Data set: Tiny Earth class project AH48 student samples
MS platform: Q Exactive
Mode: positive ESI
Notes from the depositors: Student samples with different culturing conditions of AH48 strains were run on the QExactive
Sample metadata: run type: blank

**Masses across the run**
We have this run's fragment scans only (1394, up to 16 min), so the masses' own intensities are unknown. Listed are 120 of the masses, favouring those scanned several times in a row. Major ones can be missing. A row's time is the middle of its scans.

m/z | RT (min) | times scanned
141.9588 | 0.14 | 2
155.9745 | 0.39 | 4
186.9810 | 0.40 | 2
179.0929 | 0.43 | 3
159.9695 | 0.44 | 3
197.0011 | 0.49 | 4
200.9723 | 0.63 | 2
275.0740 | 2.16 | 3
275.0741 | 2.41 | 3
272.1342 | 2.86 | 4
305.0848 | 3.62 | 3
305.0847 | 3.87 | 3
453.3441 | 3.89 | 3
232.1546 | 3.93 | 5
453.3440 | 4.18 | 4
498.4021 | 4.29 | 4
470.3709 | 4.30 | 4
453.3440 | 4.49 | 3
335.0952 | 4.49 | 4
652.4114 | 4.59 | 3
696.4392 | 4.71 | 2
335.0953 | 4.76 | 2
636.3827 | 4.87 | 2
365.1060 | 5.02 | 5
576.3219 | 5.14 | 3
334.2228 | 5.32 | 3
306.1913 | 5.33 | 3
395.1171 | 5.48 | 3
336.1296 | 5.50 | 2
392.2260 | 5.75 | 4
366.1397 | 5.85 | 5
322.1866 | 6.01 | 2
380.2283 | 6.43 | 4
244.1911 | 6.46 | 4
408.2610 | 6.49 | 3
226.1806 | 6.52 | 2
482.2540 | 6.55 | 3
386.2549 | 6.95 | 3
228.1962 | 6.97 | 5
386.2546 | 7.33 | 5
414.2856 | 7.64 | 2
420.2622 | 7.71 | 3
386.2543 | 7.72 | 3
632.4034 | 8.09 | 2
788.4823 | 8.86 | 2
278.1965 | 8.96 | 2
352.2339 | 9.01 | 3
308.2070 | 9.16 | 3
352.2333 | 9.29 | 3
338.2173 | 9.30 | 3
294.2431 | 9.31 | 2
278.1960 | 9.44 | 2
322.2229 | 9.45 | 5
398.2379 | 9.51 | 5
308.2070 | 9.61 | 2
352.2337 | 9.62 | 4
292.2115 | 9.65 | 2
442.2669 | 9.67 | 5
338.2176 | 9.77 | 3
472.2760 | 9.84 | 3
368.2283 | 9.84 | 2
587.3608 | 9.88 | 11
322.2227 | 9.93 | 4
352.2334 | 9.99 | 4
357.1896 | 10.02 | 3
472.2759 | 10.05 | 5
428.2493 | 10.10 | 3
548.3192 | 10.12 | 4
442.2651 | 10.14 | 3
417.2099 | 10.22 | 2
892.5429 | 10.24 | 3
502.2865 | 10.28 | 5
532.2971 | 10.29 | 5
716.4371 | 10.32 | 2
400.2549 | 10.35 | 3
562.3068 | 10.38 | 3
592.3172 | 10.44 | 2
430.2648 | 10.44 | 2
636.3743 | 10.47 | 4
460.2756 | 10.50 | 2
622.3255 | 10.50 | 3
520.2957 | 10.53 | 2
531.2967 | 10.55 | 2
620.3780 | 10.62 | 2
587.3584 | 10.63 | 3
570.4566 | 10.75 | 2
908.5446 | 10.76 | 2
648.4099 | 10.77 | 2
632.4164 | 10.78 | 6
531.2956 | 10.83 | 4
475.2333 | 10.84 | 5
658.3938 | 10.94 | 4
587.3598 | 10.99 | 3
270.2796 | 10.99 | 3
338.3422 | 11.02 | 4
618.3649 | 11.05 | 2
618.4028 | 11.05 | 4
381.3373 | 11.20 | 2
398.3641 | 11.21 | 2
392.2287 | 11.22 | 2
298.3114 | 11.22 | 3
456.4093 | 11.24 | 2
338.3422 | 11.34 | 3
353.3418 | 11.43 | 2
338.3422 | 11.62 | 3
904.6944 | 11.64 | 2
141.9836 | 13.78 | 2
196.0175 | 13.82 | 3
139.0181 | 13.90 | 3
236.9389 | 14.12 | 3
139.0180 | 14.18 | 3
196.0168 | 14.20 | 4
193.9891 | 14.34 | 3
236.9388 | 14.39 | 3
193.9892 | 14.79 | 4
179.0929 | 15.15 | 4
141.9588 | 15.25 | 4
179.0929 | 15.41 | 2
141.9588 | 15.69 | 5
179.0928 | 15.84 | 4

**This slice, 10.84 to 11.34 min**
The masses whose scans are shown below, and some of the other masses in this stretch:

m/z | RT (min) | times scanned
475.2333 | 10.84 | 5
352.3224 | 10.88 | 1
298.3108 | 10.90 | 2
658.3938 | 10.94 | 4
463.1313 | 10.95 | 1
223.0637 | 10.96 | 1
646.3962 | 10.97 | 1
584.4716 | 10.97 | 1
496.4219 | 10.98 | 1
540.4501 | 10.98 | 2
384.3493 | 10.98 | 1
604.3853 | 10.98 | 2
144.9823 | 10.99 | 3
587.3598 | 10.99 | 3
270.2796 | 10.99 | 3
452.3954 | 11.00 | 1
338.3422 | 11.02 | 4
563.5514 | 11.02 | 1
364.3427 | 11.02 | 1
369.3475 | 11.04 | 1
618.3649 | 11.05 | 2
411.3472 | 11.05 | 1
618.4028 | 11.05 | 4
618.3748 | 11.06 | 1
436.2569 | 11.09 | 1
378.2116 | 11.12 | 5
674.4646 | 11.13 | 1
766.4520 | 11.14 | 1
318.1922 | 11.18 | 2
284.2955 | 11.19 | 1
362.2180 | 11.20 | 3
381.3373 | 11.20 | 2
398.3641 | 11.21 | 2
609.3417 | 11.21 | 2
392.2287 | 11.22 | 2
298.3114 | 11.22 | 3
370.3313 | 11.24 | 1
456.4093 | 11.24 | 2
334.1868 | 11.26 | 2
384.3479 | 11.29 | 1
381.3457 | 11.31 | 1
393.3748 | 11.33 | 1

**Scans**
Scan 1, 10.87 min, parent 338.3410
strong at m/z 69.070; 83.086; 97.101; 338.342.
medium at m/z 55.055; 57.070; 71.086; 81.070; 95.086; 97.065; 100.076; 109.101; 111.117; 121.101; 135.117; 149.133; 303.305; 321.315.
A weak lead: FA 22:1 amide, C22H43NO, [M+H]+.
Peaks: m/z 55.055 C4H7+ | m/z 57.070 C4H9+ | m/z 69.070 C5H9+ | m/z 71.086 C5H11+ | m/z 81.070 C6H9+ | m/z 83.086 C6H11+ | m/z 95.086 C7H11+ | m/z 97.065 C6H9O+ | m/z 97.101 C7H13+ | m/z 100.076 C5H10NO+ | m/z 109.101 C8H13+ | m/z 111.117 C8H15+ | m/z 121.101 C9H13+ | m/z 135.117 C10H15+ | m/z 149.133 C11H17+ | m/z 303.305 C22H39+ loss of H2O + NH3 | m/z 321.315 C22H41O+ loss of NH3 | m/z 338.342 precursor

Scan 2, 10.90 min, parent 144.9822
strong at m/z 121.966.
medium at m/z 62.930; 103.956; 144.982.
Reads as inorganic or metal-containing ion.

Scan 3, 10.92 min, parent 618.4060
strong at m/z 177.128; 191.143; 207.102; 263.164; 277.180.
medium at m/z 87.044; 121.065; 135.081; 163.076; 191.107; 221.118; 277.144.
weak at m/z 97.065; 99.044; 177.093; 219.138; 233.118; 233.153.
Ion C35H56NO8+, likely [M+NH4]+ of C35H52O8; structure open.
Chance of each structure for C35H52O8 [M+NH4]+: COc1c(C)cc(CCC(=O)OCCOCCOCCOC(=O)CCc2cc(C)c(O)c(C(C)(C)C)c2)cc1C(C)(C)C: 0.06 | CCC(C)(C)c1cc(CCC(=O)OCCOCCOCCOC(=O)CCc2cc(C)c(O)c(C(C)(C)C)c2)cc(C)c1O (in silico): 0.05 | Cc1cc(CCC(=O)OCCOCCOCCOC(=O)CCc2cc(C(C)(C)C)c(O)c(C)c2C)cc(C(C)(C)C)c1O (in silico): 0.03 | other: 0.86
Peaks: m/z 87.044 C4H7O2+ | m/z 97.065 C6H9O+ | m/z 99.044 C5H7O2+ | m/z 121.065 C8H9O+ | m/z 135.081 C9H11O+ | m/z 163.076 C10H11O2+ | m/z 177.093 C11H13O2+ | m/z 177.128 C12H17O+ | m/z 191.107 C12H15O2+ | m/z 191.143 C13H19O+ | m/z 207.102 C12H15O3+ | m/z 219.138 C14H19O2+ | m/z 221.118 C13H17O3+ | m/z 233.118 C14H17O3+ | m/z 233.153 C15H21O2+ | m/z 263.164 C16H23O3+ | m/z 277.144 C16H21O4+ | m/z 277.180 C17H25O3+

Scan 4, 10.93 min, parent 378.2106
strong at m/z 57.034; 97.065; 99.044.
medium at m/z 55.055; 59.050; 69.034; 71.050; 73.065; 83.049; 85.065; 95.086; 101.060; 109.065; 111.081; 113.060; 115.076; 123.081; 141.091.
Ion formula probably C17H32NO8+. A better scan would help confirm this.
Chance of each structure for C17H28O8 [M+NH4]+: C(OCC(COCC1CO1)(COCC1CO1)COCC1CO1)C1CO1: 0.17 | other: 0.83
Peaks: m/z 55.055 C4H7+ | m/z 57.034 C3H5O+ | m/z 59.050 C3H7O+ | m/z 69.034 C4H5O+ | m/z 71.050 C4H7O+ | m/z 73.065 C4H9O+ | m/z 83.049 C5H7O+ | m/z 85.065 C5H9O+ | m/z 95.086 C7H11+ | m/z 97.065 C6H9O+ | m/z 99.044 C5H7O2+ | m/z 101.060 C5H9O2+ | m/z 109.065 C7H9O+ | m/z 111.081 C7H11O+ | m/z 113.060 C6H9O2+ | m/z 115.076 C6H11O2+ | m/z 123.081 C8H11O+ | m/z 141.091 C8H13O2+

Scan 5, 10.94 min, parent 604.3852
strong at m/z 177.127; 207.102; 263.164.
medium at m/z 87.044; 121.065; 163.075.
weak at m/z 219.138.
[M+NH4]+ of C34H50O8; best candidate, uncertain: Cc1cc(CCC(=O)OCCOCCOCCOC(=O)CCc2cc(C)c(O)c(C(C)(C)C)c2)cc(C(C)(C)C)c1O. Class: Benzene and substituted derivatives.
Chance of each structure for C34H50O8 [M+NH4]+: Cc1cc(CCC(=O)OCCOCCOCCOC(=O)CCc2cc(C)c(O)c(C(C)(C)C)c2)cc(C(C)(C)C)c1O: 0.58 | other: 0.42
Peaks: m/z 87.044 C4H7O2+ | m/z 121.065 C8H9O+ | m/z 163.075 C10H11O2+ | m/z 177.127 C12H17O+ | m/z 207.102 C12H15O3+ | m/z 219.138 C14H19O2+ | m/z 263.164 C16H23O3+

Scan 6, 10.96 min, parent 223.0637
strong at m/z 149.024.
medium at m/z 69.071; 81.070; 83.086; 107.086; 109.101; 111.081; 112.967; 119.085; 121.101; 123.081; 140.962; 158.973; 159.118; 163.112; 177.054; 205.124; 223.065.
Fragments with one fitting formula: 107.086 C8H11+, 83.086 C6H11+, 81.070 C6H9+, 69.071 C5H9+. Formula: undetermined. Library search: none.

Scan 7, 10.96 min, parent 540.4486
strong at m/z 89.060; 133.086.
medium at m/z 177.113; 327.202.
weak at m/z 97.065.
Tentatively CCCCCCCCCCCCCCOCCOCCOCCOCCOCCOCCOCCO or a related isomer (C28H58O8, [M+NH4]+). Class: Organooxygen compounds.
Peaks: m/z 97.065 C6H9O+ | m/z 327.202 C14H31O8+

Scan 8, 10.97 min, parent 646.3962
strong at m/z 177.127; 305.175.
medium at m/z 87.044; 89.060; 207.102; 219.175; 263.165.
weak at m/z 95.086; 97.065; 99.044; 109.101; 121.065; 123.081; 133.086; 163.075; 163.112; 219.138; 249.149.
Ion C36H56NO9+, likely [M+NH4]+ of C36H52O9; structure open.
Chance of each structure for C36H52O9 [M+NH4]+: CC(=O)Oc1c(C)cc(CCC(=O)OCCOCCOCCOC(=O)CCc2cc(C)c(O)c(C(C)(C)C)c2)cc1C(C)(C)C (in silico): 0.20 | other: 0.80
Peaks: m/z 87.044 C4H7O2+ | m/z 95.086 C7H11+ | m/z 97.065 C6H9O+ | m/z 99.044 C5H7O2+ | m/z 109.101 C8H13+ | m/z 121.065 C8H9O+ | m/z 123.081 C8H11O+ | m/z 163.075 C10H11O2+ | m/z 163.112 C11H15O+ | m/z 177.127 C12H17O+ | m/z 207.102 C12H15O3+ | m/z 219.138 C14H19O2+ | m/z 219.175 C15H23O+ | m/z 249.149 C15H21O3+ | m/z 263.165 C16H23O3+ | m/z 305.175 C18H25O4+

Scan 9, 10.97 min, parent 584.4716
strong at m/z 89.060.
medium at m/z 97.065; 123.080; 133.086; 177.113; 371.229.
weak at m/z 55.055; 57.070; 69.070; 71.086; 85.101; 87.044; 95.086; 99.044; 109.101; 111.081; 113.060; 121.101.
Likely CCCCCCCCCCCCCCOCCOCCOCCOCCOCCOCCOCCOCCO or a close isomer (C30H62O9, [M+NH4]+).
Peaks: m/z 55.055 C4H7+ | m/z 57.070 C4H9+ | m/z 69.070 C5H9+ | m/z 71.086 C5H11+ | m/z 85.101 C6H13+ | m/z 87.044 C4H7O2+ | m/z 89.060 C4H9O2+ | m/z 95.086 C7H11+ | m/z 97.065 C6H9O+ | m/z 99.044 C5H7O2+ | m/z 109.101 C8H13+ | m/z 111.081 C7H11O+ | m/z 113.060 C6H9O2+ | m/z 121.101 C9H13+ | m/z 123.080 C8H11O+ | m/z 133.086 C6H13O3+ | m/z 177.113 C8H17O4+ | m/z 371.229 C16H35O9+

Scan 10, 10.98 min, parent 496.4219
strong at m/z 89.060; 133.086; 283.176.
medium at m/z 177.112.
Ion C26H58NO7+, likely [M+NH4]+ of C26H54O7; structure open.
Peaks: m/z 283.176 C12H27O7+

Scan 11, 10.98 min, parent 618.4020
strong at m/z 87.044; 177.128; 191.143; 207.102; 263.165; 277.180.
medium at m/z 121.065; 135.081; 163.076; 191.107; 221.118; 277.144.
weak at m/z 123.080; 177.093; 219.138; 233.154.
Ion C35H56NO8+, likely [M+NH4]+ of C35H52O8; structure open.
Chance of each structure for C35H52O8 [M+NH4]+: COc1c(C)cc(CCC(=O)OCCOCCOCCOC(=O)CCc2cc(C)c(O)c(C(C)(C)C)c2)cc1C(C)(C)C: 0.06 | CCC(C)(C)c1cc(CCC(=O)OCCOCCOCCOC(=O)CCc2cc(C)c(O)c(C(C)(C)C)c2)cc(C)c1O (in silico): 0.05 | Cc1cc(CCC(=O)OCCOCCOCCOC(=O)CCc2cc(C(C)(C)C)c(O)c(C)c2C)cc(C(C)(C)C)c1O (in silico): 0.03 | other: 0.86
Peaks: m/z 87.044 C4H7O2+ | m/z 121.065 C8H9O+ | m/z 123.080 C8H11O+ | m/z 135.081 C9H11O+ | m/z 163.076 C10H11O2+ | m/z 177.128 C12H17O+ | m/z 191.107 C12H15O2+ | m/z 191.143 C13H19O+ | m/z 207.102 C12H15O3+ | m/z 219.138 C14H19O2+ | m/z 221.118 C13H17O3+ | m/z 233.154 C15H21O2+ | m/z 263.165 C16H23O3+ | m/z 277.144 C16H21O4+ | m/z 277.180 C17H25O3+

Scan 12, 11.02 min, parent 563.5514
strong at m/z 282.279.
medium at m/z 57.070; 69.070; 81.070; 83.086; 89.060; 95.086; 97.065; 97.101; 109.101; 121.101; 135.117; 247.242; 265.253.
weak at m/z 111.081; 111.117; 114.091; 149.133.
The ion is C36H71N2O2+.
Peaks: m/z 57.070 C4H9+ | m/z 69.070 C5H9+ | m/z 81.070 C6H9+ | m/z 83.086 C6H11+ | m/z 95.086 C7H11+ | m/z 97.065 C6H9O+ | m/z 97.101 C7H13+ | m/z 109.101 C8H13+ | m/z 111.081 C7H11O+ | m/z 111.117 C8H15+ | m/z 114.091 C6H12NO+ | m/z 121.101 C9H13+ | m/z 135.117 C10H15+ | m/z 149.133 C11H17+ | m/z 247.242 C18H31+ | m/z 265.253 C18H33O+ | m/z 282.279 C18H36NO+

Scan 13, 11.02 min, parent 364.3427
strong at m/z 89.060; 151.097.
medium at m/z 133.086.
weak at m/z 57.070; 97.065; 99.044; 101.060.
Tentatively 2-[2-(2-tetradecoxyethoxy)ethoxy]ethanol, CCCCCCCCCCCCCCOCCOCCOCCO or a related isomer (C20H42O4, [M+NH4]+).
Peaks: m/z 57.070 C4H9+ | m/z 97.065 C6H9O+ | m/z 99.044 C5H7O2+ | m/z 101.060 C5H9O2+ | m/z 151.097 C6H15O4+

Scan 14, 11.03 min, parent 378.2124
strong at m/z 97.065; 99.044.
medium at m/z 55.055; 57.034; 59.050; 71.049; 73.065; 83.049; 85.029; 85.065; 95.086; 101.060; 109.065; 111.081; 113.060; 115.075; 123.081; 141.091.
Ion formula probably C17H32NO8+. A better scan would help confirm this.
Chance of each structure for C17H28O8 [M+NH4]+: C(OCC(COCC1CO1)(COCC1CO1)COCC1CO1)C1CO1: 0.19 | other: 0.81
Peaks: m/z 55.055 C4H7+ | m/z 57.034 C3H5O+ | m/z 59.050 C3H7O+ | m/z 71.049 C4H7O+ | m/z 73.065 C4H9O+ | m/z 83.049 C5H7O+ | m/z 85.029 C4H5O2+ | m/z 85.065 C5H9O+ | m/z 95.086 C7H11+ | m/z 97.065 C6H9O+ | m/z 99.044 C5H7O2+ | m/z 101.060 C5H9O2+ | m/z 109.065 C7H9O+ | m/z 111.081 C7H11O+ | m/z 113.060 C6H9O2+ | m/z 115.075 C6H11O2+ | m/z 123.081 C8H11O+ | m/z 141.091 C8H13O2+

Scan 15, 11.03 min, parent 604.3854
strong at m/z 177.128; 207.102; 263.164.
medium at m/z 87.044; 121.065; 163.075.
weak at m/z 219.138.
[M+NH4]+ of C34H50O8; best candidate, uncertain: Cc1cc(CCC(=O)OCCOCCOCCOC(=O)CCc2cc(C)c(O)c(C(C)(C)C)c2)cc(C(C)(C)C)c1O.
Chance of each structure for C34H50O8 [M+NH4]+: Cc1cc(CCC(=O)OCCOCCOCCOC(=O)CCc2cc(C)c(O)c(C(C)(C)C)c2)cc(C(C)(C)C)c1O: 0.58 | other: 0.42
Peaks: m/z 87.044 C4H7O2+ | m/z 121.065 C8H9O+ | m/z 163.075 C10H11O2+ | m/z 177.128 C12H17O+ | m/z 207.102 C12H15O3+ | m/z 219.138 C14H19O2+ | m/z 263.164 C16H23O3+

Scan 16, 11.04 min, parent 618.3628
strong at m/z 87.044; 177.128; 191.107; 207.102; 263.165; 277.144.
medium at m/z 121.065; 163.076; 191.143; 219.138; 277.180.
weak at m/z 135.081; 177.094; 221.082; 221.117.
Ion C34H52NO9+, likely [M+NH4]+ of C34H48O9; structure open.
Peaks: m/z 87.044 C4H7O2+ | m/z 121.065 C8H9O+ | m/z 135.081 C9H11O+ | m/z 163.076 C10H11O2+ | m/z 177.128 C12H17O+ | m/z 191.107 C12H15O2+ | m/z 191.143 C13H19O+ | m/z 207.102 C12H15O3+ | m/z 219.138 C14H19O2+ | m/z 221.082 C12H13O4+ | m/z 221.117 C13H17O3+ | m/z 263.165 C16H23O3+ | m/z 277.144 C16H21O4+ | m/z 277.180 C17H25O3+

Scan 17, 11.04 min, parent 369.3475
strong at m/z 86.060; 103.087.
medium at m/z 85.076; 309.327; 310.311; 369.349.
Ion C22H45N2O2+, likely [M+H]+ of C22H44N2O2; structure open.
Chance of each structure for C22H44N2O2 [M+H]+: CCCCCCCCCCCCCCCCCC(=O)NCCNC(C)=O (in silico): 0.17 | other: 0.83
Peaks: m/z 85.076 C4H9N2+ | m/z 86.060 C4H8NO+ | m/z 103.087 C4H11N2O+ | m/z 309.327 C20H41N2+ loss of C2H4O2 | m/z 310.311 C20H40NO+ loss of C2H5NO | m/z 369.349 precursor

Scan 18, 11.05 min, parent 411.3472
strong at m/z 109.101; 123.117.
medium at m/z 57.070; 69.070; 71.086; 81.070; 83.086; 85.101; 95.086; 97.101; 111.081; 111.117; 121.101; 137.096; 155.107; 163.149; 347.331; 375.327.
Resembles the [M+H]+ spectrum of tCFA15 (CC1=C(CCCCCCCCCCCCCCCO)C(C)(C)CCC1=O, m/z 365.3414); the precursor differs by +CH2O2. (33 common, 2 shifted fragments) Formula C25H46O4, [M+H]+. Treat the relationship as a lead only.
Peaks: m/z 57.070 C4H9+ | m/z 69.070 C5H9+ | m/z 71.086 C5H11+ | m/z 81.070 C6H9+ | m/z 83.086 C6H11+ | m/z 85.101 C6H13+ | m/z 95.086 C7H11+ | m/z 97.101 C7H13+ | m/z 109.101 C8H13+ | m/z 111.081 C7H11O+ | m/z 111.117 C8H15+ | m/z 121.101 C9H13+ | m/z 123.117 C9H15+ | m/z 137.096 C9H13O+ | m/z 155.107 C9H15O2+ | m/z 163.149 C12H19+ | m/z 347.331 C24H43O+ loss of CH2O2 + H2O | m/z 375.327 C25H43O2+ loss of 2 H2O

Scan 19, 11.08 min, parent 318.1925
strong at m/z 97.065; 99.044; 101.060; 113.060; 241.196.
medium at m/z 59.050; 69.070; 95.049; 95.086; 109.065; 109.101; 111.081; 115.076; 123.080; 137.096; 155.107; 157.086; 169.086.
Ion C15H28NO6+, likely [M+NH4]+ of C15H24O6; structure open.
Peaks: m/z 59.050 C3H7O+ | m/z 69.070 C5H9+ | m/z 95.049 C6H7O+ | m/z 95.086 C7H11+ | m/z 97.065 C6H9O+ | m/z 99.044 C5H7O2+ | m/z 101.060 C5H9O2+ | m/z 109.065 C7H9O+ | m/z 109.101 C8H13+ | m/z 111.081 C7H11O+ | m/z 113.060 C6H9O2+ | m/z 115.076 C6H11O2+ | m/z 123.080 C8H11O+ loss of C7H17NO5 | m/z 137.096 C9H13O+ loss of C6H15NO5 | m/z 155.107 C9H15O2+ loss of C6H13NO4 | m/z 157.086 C8H13O3+ loss of C7H15NO3 | m/z 169.086 C9H13O3+ loss of C6H15NO3

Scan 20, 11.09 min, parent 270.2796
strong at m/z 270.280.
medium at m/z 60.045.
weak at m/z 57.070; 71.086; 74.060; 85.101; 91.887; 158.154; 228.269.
Ion C17H36NO+, likely [M+H]+ of C17H35NO; structure open.
Chance of each structure for C17H35NO [M+H]+: N-pentadecylacetamide, CCCCCCCCCCCCCCCNC(C)=O: 0.08 | Capsi-amide, CC(=O)NCCCCCCCCCCCCC(C)C: 0.04 | other: 0.88
Peaks: m/z 57.070 C4H9+ | m/z 60.045 C2H6NO+ | m/z 71.086 C5H11+ loss of C12H25NO | m/z 74.060 C3H8NO+ loss of C14H28 | m/z 85.101 C6H13+ loss of C11H23NO | m/z 158.154 C9H20NO+ loss of C8H16 | m/z 228.269 C15H34N+ loss of C2H2O | m/z 270.280 precursor

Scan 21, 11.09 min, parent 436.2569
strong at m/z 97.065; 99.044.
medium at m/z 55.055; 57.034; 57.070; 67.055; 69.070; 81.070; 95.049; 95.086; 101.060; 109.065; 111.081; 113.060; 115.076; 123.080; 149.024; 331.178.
Fragments with one fitting formula: 95.086 C7H11+, 81.070 C6H9+, 69.070 C5H9+, 67.055 C5H7+, 57.070 C4H9+, 57.034 C3H5O+, 55.055 C4H7+. Ranked ion formulas (unconfirmed): C20H38NO9+ 0.19. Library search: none.

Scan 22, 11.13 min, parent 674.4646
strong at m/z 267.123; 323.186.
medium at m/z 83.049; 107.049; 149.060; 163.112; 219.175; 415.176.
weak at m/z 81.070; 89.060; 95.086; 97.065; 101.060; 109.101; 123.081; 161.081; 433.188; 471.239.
Likely CC(C)(C)c1cc(CCC(=O)OCC(CO)(CO)COC(=O)CCc2cc(C(C)(C)C)c(O)c(C(C)(C)C)c2)cc(C(C)(C)C)c1O (C39H60O8, [M+NH4]+). Class: Benzene and substituted derivatives.
Chance of each structure for C39H60O8 [M+NH4]+: CC(C)(C)c1cc(CCC(=O)OCC(CO)(CO)COC(=O)CCc2cc(C(C)(C)C)c(O)c(C(C)(C)C)c2)cc(C(C)(C)C)c1O: 0.74 | other: 0.26
Peaks: m/z 81.070 C6H9+ | m/z 83.049 C5H7O+ | m/z 95.086 C7H11+ | m/z 97.065 C6H9O+ | m/z 101.060 C5H9O2+ | m/z 107.049 C7H7O+ hydroxybenzyl | m/z 109.101 C8H13+ | m/z 123.081 C8H11O+ | m/z 149.060 C9H9O2+ | m/z 161.081 C7H13O4+ | m/z 163.112 C11H15O+ | m/z 219.175 C15H23O+ from *Cc1cc(C(C)(C)C)c(O)c(C(C)(C)C)c1 | m/z 267.123 C14H19O5+ | m/z 323.186 C18H27O5+ | m/z 433.188 C23H29O8+

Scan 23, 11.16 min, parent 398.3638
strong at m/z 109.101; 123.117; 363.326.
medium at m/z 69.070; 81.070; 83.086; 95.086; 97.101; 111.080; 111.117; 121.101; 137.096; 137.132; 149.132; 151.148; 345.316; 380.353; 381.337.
Ion C24H48NO3+, likely [M+NH4]+ of C24H44O3; structure open.
Peaks: m/z 69.070 C5H9+ | m/z 81.070 C6H9+ | m/z 83.086 C6H11+ | m/z 95.086 C7H11+ | m/z 97.101 C7H13+ | m/z 109.101 C8H13+ | m/z 111.080 C7H11O+ | m/z 111.117 C8H15+ | m/z 121.101 C9H13+ | m/z 123.117 C9H15+ | m/z 137.096 C9H13O+ | m/z 137.132 C10H17+ | m/z 149.132 C11H17+ | m/z 151.148 C11H19+ | m/z 345.316 C24H41O+ loss of 2 H2O + NH3 | m/z 363.326 C24H43O2+ loss of H2O + NH3 | m/z 380.353 C24H46NO2+ loss of H2O | m/z 381.337 C24H45O3+ loss of NH3

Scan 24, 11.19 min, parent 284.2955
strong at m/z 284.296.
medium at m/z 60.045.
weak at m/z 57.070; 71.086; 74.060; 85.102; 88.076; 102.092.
Ion C18H38NO+, likely [M+H]+ of C18H37NO; structure open.
Chance of each structure for C18H37NO [M+H]+: N-hexadecylacetamide, CCCCCCCCCCCCCCCCNC(C)=O: 0.40 | other: 0.60
Peaks: m/z 57.070 C4H9+ | m/z 60.045 C2H6NO+ | m/z 71.086 C5H11+ | m/z 74.060 C3H8NO+ | m/z 85.102 C6H13+ loss of C12H25NO | m/z 88.076 C4H10NO+ loss of C14H28 | m/z 102.092 C5H12NO+ loss of C13H26 | m/z 284.296 precursor

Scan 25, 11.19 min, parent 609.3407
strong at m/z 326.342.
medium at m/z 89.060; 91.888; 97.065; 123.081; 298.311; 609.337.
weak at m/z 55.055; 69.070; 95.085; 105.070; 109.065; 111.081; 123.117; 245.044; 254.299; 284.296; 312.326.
The ion is C34H50NaO8+. Another ion of the same compound would help confirm this. Much of the strong signal is not assigned to this ion.

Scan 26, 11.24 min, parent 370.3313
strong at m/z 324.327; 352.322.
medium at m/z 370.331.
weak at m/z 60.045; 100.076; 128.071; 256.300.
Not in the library, but it fragments like a known compound (CCCCCCCCCCCCCCCCCNC(CO)C(=O)O) offset by +26.0157 = +C2H2. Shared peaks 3, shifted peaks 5. That gives C22H43NO3 ([M+H]+). The formula is firmer than the structure.
Peaks: m/z 60.045 C2H6NO+ | m/z 100.076 C5H10NO+ | m/z 128.071 C6H10NO2+ | m/z 324.327 C21H42NO+ loss of CH2O2 | m/z 352.322 C22H42NO2+ loss of H2O | m/z 370.331 precursor

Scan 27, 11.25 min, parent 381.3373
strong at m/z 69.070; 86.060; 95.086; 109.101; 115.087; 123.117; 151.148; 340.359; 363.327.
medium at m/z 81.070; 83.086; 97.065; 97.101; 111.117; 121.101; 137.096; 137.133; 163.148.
Appears at about the same time as scan 23, and together they fit one molecule, C24H44O3, as [M+NH4]+ there and [M+H]+ here. That would make the ion C24H45O3+.
Peaks: m/z 69.070 C5H9+ | m/z 81.070 C6H9+ | m/z 83.086 C6H11+ | m/z 95.086 C7H11+ | m/z 97.065 C6H9O+ | m/z 97.101 C7H13+ | m/z 109.101 C8H13+ | m/z 111.117 C8H15+ | m/z 121.101 C9H13+ | m/z 123.117 C9H15+ | m/z 137.096 C9H13O+ | m/z 137.133 C10H17+ | m/z 151.148 C11H19+ | m/z 163.148 C12H19+ | m/z 363.327 C24H43O2+ loss of H2O

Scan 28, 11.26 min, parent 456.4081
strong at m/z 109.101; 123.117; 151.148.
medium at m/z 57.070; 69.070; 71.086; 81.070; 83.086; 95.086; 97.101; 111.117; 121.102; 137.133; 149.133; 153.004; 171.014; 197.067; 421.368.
Ion C27H54NO4+, likely [M+NH4]+ of C27H50O4; structure open.
Peaks: m/z 57.070 C4H9+ | m/z 69.070 C5H9+ | m/z 71.086 C5H11+ | m/z 81.070 C6H9+ | m/z 83.086 C6H11+ | m/z 95.086 C7H11+ | m/z 97.101 C7H13+ | m/z 109.101 C8H13+ | m/z 111.117 C8H15+ | m/z 121.102 C9H13+ | m/z 123.117 C9H15+ | m/z 137.133 C10H17+ | m/z 149.133 C11H17+ | m/z 151.148 C11H19+ | m/z 421.368 C27H49O3+ loss of H2O + NH3

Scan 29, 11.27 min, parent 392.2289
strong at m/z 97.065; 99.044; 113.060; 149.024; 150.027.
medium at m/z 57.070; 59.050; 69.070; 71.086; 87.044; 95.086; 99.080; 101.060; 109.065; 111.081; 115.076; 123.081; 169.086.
Ion formula probably C18H34NO8+.
Peaks: m/z 57.070 C4H9+ | m/z 59.050 C3H7O+ | m/z 69.070 C5H9+ | m/z 71.086 C5H11+ | m/z 87.044 C4H7O2+ | m/z 95.086 C7H11+ | m/z 97.065 C6H9O+ | m/z 99.044 C5H7O2+ | m/z 99.080 C6H11O+ | m/z 101.060 C5H9O2+ | m/z 109.065 C7H9O+ | m/z 111.081 C7H11O+ | m/z 113.060 C6H9O2+ | m/z 115.076 C6H11O2+ | m/z 123.081 C8H11O+ | m/z 149.024 C8H5O3+ | m/z 169.086 C9H13O3+

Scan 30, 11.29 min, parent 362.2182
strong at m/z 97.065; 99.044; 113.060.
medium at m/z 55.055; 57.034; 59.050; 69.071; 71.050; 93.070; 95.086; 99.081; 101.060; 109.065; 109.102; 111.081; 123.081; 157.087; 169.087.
Ion C17H32NO7+, likely [M+NH4]+ of C17H28O7; structure open.
Peaks: m/z 55.055 C4H7+ | m/z 57.034 C3H5O+ | m/z 59.050 C3H7O+ | m/z 69.071 C5H9+ | m/z 71.050 C4H7O+ | m/z 93.070 C7H9+ | m/z 95.086 C7H11+ | m/z 97.065 C6H9O+ | m/z 99.044 C5H7O2+ | m/z 99.081 C6H11O+ | m/z 101.060 C5H9O2+ | m/z 109.065 C7H9O+ | m/z 109.102 C8H13+ | m/z 111.081 C7H11O+ | m/z 113.060 C6H9O2+ | m/z 123.081 C8H11O+ | m/z 157.087 C8H13O3+ | m/z 169.087 C9H13O3+ loss of C8H19NO4

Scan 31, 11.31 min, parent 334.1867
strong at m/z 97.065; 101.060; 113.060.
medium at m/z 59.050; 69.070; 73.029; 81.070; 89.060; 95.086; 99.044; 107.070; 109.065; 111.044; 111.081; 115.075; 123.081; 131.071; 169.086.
Ion C15H28NO7+, likely [M+NH4]+ of C15H24O7; structure open.
Peaks: m/z 59.050 C3H7O+ | m/z 69.070 C5H9+ | m/z 73.029 C3H5O2+ | m/z 81.070 C6H9+ | m/z 89.060 C4H9O2+ | m/z 95.086 C7H11+ | m/z 97.065 C6H9O+ | m/z 99.044 C5H7O2+ | m/z 101.060 C5H9O2+ | m/z 107.070 C4H11O3+ | m/z 109.065 C7H9O+ | m/z 111.044 C6H7O2+ | m/z 111.081 C7H11O+ | m/z 113.060 C6H9O2+ | m/z 115.075 C6H11O2+ | m/z 123.081 C8H11O+ | m/z 131.071 C6H11O3+ | m/z 169.086 C9H13O3+ loss of C6H15NO4

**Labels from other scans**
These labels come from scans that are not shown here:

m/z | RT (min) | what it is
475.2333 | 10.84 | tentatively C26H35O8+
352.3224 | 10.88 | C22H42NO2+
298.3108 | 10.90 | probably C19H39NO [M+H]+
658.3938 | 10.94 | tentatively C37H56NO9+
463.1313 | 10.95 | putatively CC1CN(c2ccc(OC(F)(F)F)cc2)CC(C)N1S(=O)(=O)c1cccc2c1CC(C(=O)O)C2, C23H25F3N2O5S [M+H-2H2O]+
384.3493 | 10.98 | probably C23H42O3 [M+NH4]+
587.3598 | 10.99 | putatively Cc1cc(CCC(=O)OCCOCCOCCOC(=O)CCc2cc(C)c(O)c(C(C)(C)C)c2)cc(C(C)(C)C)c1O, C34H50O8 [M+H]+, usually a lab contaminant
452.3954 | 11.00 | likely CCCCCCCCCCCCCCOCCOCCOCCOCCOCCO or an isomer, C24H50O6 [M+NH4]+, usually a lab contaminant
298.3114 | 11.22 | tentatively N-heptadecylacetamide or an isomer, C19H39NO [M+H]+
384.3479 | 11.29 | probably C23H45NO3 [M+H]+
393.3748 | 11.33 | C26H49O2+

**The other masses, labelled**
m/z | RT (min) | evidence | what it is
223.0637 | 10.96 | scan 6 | no label
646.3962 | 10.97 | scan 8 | probably C36H52O9 [M+NH4]+
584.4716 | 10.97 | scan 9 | likely CCCCCCCCCCCCCCOCCOCCOCCOCCOCCOCCOCCOCCO or an isomer, C30H62O9 [M+NH4]+, usually a lab contaminant
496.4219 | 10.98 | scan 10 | probably C26H54O7 [M+NH4]+
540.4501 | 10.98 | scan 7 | tentatively CCCCCCCCCCCCCCOCCOCCOCCOCCOCCOCCOCCO or an isomer, C28H58O8 [M+NH4]+, usually a lab contaminant
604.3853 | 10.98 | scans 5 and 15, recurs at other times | tentatively Cc1cc(CCC(=O)OCCOCCOCCOC(=O)CCc2cc(C)c(O)c(C(C)(C)C)c2)cc(C(C)(C)C)c1O, C34H50O8 [M+NH4]+, usually a lab contaminant (perhaps background, or a peak's tail)
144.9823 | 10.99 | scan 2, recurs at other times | probably an inorganic or metal-containing ion (perhaps background, or a peak's tail)
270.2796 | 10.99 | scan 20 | probably C17H35NO [M+H]+
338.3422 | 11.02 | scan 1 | tentatively FA 22:1 amide, C22H43NO [M+H]+, usually a lab contaminant
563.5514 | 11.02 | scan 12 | C36H71N2O2+
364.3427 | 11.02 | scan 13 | tentatively 2-[2-(2-tetradecoxyethoxy)ethoxy]ethanol or an isomer, C20H42O4 [M+NH4]+, usually a lab contaminant
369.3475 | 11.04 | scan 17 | probably C22H44N2O2 [M+H]+
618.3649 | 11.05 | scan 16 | probably C34H48O9 [M+NH4]+
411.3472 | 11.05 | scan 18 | probably C25H46O4 [M+H]+
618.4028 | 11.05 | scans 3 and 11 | probably C35H52O8 [M+NH4]+
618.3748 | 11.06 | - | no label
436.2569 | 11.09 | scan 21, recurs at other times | no label (perhaps background, or a peak's tail)
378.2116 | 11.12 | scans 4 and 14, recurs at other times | tentatively C17H32NO8+ (perhaps background, or a peak's tail)
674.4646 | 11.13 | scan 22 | likely CC(C)(C)c1cc(CCC(=O)OCC(CO)(CO)COC(=O)CCc2cc(C(C)(C)C)c(O)c(C(C)(C)C)c2)cc(C(C)(C)C)c1O, C39H60O8 [M+NH4]+, usually a lab contaminant
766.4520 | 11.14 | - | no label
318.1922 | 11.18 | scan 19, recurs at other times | probably C15H24O6 [M+NH4]+ (perhaps background, or a peak's tail)
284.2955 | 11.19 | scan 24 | probably C18H37NO [M+H]+
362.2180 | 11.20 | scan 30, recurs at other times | probably C17H28O7 [M+NH4]+ (perhaps background, or a peak's tail)
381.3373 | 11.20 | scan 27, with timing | probably [M+H]+ of the molecule that gives 398.3641 (C24H44O3)
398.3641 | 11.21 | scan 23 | probably C24H44O3 [M+NH4]+
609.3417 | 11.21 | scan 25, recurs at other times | probably C34H50NaO8+ (the spectrum may be mixed) (perhaps background, or a peak's tail)
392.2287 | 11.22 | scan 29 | tentatively C18H34NO8+
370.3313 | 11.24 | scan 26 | probably C22H43NO3 [M+H]+
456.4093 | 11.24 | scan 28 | probably C27H50O4 [M+NH4]+
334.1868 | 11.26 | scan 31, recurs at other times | probably C15H24O7 [M+NH4]+ (perhaps background, or a peak's tail)
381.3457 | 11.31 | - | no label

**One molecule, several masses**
- At 11.21 min, 2 masses probably come from one molecule, C24H44O3: 398.3641 [M+NH4]+ and 381.3373 [M+H]+.